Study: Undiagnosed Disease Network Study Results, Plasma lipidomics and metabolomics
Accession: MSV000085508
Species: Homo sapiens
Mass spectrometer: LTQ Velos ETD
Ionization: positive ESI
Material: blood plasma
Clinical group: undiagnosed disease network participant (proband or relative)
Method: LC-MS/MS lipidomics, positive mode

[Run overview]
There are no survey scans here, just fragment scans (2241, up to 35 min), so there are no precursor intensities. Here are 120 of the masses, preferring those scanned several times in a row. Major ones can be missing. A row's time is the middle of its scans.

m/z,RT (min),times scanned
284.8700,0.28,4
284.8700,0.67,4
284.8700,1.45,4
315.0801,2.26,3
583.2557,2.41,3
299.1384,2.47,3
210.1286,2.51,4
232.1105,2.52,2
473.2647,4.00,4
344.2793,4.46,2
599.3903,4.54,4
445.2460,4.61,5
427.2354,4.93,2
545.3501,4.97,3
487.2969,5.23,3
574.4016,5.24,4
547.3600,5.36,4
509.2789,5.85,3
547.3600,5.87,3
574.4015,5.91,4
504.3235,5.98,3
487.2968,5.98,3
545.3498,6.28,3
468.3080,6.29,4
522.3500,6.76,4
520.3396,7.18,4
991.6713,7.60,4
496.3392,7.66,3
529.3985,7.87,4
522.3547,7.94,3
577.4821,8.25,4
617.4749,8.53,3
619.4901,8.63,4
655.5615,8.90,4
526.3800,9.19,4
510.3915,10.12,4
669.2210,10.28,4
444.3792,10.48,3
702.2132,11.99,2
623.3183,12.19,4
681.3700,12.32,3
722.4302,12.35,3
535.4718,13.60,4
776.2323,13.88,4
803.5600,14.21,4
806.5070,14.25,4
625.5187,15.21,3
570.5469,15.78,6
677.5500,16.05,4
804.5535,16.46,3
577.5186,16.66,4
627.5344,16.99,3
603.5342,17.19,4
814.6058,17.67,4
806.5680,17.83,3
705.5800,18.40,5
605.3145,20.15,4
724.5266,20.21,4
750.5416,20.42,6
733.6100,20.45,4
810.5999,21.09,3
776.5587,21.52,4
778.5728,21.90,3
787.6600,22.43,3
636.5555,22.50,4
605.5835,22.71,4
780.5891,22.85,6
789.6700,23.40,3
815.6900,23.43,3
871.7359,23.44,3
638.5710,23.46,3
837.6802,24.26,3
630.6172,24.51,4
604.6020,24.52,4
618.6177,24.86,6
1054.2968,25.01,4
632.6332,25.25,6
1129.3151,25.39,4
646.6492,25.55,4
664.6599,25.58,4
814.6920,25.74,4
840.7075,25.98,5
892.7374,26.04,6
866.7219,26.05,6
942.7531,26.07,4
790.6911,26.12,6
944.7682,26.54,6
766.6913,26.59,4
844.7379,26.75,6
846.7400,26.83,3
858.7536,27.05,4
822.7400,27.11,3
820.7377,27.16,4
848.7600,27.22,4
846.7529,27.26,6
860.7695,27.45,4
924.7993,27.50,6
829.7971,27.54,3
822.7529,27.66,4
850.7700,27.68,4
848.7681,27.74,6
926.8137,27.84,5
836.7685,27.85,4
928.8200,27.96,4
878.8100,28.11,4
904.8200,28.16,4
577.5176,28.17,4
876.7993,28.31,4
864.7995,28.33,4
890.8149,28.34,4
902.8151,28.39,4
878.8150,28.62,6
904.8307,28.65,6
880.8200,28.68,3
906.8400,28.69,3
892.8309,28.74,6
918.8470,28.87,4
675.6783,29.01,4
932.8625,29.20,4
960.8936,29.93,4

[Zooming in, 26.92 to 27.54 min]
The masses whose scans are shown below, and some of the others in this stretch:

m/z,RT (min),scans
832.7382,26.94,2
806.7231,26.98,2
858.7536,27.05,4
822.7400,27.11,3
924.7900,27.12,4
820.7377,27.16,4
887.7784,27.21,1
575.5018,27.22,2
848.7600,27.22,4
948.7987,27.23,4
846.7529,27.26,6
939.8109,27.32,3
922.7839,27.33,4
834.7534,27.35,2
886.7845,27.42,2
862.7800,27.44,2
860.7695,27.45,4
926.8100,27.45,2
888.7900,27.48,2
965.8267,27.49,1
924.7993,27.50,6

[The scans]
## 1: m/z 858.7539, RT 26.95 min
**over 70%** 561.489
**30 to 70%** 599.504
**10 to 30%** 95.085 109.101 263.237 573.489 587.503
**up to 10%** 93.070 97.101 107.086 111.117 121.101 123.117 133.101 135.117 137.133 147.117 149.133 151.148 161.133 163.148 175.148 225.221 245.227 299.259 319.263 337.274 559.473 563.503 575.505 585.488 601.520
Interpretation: Assigned ions: 599.504 C39H67O4+, 561.489 C36H65O4+, 95.085 C7H11+. Level 3: TG 51:4 | C54H96O6 | [M+NH4]+.

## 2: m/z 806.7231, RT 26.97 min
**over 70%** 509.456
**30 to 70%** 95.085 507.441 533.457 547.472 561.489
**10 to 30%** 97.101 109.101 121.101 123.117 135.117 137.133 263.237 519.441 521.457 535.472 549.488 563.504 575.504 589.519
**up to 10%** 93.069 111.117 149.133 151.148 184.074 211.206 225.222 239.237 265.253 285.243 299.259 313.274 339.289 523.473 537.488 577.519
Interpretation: Peaks explained: 561.489 C36H65O4+, 547.472 C35H63O4+, 533.457 C34H61O4+, 509.456 C32H61O4+. [M+NH4]+ of TG 47:2, C50H92O6 (rule-based lipid annotation). Sum composition; the individual chains are not resolved.

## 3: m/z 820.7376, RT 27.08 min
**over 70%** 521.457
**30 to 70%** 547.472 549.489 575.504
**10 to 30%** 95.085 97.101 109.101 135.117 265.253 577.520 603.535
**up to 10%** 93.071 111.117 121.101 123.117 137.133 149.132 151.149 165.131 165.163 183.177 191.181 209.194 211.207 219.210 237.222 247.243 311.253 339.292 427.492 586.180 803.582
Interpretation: Peaks explained: 575.504 C37H67O4+, 549.489 C35H65O4+, 547.472 C35H63O4+, 521.457 C33H61O4+. Lipid: TG 48:2 (C51H94O6, [M+NH4]+). Sum composition; the individual chains are not resolved.

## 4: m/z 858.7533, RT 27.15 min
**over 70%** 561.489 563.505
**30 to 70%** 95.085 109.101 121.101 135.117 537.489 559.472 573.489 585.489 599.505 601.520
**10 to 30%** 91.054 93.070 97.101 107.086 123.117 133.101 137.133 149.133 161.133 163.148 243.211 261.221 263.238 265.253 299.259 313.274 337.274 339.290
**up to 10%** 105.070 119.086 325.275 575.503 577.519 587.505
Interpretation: Level 3: TG 51:4 | C54H96O6 | [M+NH4]+. Sum composition; the individual chains are not resolved.

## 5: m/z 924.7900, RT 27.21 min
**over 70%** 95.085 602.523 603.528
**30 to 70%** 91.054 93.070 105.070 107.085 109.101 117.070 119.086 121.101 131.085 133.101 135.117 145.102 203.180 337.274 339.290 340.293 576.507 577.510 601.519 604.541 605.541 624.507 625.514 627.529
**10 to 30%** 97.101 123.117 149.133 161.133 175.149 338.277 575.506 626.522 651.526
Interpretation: Ion formula probably C59H104NO6+.

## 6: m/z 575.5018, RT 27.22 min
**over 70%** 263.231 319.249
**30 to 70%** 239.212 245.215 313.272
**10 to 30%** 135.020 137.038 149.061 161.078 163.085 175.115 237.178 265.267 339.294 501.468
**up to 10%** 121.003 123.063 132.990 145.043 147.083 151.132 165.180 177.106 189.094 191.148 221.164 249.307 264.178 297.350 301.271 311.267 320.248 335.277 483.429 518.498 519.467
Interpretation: Composition C37H67O4+; not identified further. A better scan would help confirm this. Some main peaks are unassigned, so the spectrum may be mixed.

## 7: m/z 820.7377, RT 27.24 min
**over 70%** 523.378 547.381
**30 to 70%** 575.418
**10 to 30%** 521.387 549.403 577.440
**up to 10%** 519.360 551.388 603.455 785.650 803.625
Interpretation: Ion formula probably C51H98NO6+. Some main peaks are unassigned, so the spectrum may be mixed.

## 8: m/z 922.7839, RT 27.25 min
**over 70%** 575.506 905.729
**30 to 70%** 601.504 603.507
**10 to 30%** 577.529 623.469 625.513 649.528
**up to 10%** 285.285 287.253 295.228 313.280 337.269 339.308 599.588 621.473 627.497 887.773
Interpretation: Composition C59H104NO6+; not identified further. A better scan would help confirm this.

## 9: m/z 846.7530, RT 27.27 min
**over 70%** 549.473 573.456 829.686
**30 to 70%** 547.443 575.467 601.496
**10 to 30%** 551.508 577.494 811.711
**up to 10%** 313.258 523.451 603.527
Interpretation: Ion formula probably C53H100NO6+. Some main peaks are unassigned, so the spectrum may be mixed.

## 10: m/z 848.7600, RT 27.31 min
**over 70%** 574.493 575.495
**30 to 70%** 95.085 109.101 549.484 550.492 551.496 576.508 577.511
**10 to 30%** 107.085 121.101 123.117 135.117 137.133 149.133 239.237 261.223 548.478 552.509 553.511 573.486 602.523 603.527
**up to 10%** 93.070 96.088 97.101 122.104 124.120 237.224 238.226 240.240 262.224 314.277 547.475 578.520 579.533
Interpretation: Composition C53H100NO6+; not identified further. What was isolated is the M+2 isotope of that ion.

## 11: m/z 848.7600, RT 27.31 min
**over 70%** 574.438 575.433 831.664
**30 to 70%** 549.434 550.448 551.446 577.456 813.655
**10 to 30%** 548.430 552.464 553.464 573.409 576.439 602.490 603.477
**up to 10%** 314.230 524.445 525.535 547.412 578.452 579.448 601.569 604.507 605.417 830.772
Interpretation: Composition C53H100NO6+; not identified further. What was isolated is the M+2 isotope of that ion.

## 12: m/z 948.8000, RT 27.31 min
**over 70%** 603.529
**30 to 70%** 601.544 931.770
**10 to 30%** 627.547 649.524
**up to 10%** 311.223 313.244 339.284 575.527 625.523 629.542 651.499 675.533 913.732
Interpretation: Composition C61H106NO6+; not identified further. A better scan would help confirm this.

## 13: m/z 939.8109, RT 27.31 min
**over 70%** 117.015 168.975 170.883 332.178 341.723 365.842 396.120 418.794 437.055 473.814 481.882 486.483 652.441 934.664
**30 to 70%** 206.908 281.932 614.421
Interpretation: Ion formula probably C59H107N2O6+. This ion alone may not settle the call.

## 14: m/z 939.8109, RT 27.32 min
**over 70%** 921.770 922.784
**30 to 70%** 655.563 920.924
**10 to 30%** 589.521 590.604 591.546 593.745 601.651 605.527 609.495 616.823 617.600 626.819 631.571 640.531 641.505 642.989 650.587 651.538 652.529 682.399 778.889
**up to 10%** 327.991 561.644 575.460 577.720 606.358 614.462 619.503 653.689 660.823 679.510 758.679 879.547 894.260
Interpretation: Ion formula probably C59H107N2O6+. This ion alone may not settle the call. Confidence 0.76.

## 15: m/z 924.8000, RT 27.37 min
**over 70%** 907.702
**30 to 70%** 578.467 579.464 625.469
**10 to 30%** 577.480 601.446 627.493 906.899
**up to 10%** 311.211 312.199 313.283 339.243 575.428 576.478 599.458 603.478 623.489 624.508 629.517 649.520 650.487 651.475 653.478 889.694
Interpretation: Composition C59H106NO6+; not identified further. A better scan would help confirm this.

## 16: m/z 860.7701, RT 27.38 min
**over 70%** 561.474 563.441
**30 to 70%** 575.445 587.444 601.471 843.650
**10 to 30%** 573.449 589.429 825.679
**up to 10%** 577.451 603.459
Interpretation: Ion formula probably C54H102NO6+. A better scan would help confirm this. Some main peaks are unassigned, so the spectrum may be mixed.

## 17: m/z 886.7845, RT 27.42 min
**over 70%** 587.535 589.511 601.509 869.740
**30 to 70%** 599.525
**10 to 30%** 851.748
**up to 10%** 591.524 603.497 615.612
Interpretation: Composition C56H104NO6+; not identified further.

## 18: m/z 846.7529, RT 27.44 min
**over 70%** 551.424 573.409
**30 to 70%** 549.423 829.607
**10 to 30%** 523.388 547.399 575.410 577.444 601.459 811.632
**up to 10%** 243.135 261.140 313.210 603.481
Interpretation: Ion formula probably C53H100NO6+. A better scan would help confirm this. Some main peaks are unassigned, so the spectrum may be mixed.

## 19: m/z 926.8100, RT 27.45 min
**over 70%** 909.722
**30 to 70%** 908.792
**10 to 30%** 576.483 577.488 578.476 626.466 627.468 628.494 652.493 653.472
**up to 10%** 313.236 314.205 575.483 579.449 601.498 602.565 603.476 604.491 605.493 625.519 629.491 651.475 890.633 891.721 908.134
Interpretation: Ion formula probably C59H106NO6+. What was isolated is the M+2 isotope of that ion.

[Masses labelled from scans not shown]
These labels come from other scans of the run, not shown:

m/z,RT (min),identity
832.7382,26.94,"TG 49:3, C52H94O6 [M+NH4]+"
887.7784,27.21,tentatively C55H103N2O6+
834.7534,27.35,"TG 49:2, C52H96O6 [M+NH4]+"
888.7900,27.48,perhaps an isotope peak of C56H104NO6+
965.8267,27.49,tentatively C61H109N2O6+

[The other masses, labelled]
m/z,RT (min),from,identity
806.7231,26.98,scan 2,"TG 47:2, C50H92O6 [M+NH4]+"
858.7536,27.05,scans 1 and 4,"TG 51:4, C54H96O6 [M+NH4]+"
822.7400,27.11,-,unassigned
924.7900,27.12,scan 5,perhaps an isotope peak of C59H104NO6+
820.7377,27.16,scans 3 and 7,"TG 48:2, C51H94O6 [M+NH4]+"
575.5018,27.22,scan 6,probably C37H67O4+ (the spectrum may be mixed)
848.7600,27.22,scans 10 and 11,perhaps an isotope peak of C53H100NO6+
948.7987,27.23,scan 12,probably C61H106NO6+
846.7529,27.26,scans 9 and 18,tentatively C53H100NO6+ (the spectrum may be mixed)
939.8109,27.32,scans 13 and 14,tentatively C59H107N2O6+
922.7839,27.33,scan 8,probably C59H104NO6+
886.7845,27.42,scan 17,probably C56H104NO6+
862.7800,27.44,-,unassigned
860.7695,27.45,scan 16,tentatively C54H102NO6+ (the spectrum may be mixed)
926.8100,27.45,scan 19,perhaps an isotope peak of C59H106NO6+
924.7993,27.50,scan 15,probably C59H106NO6+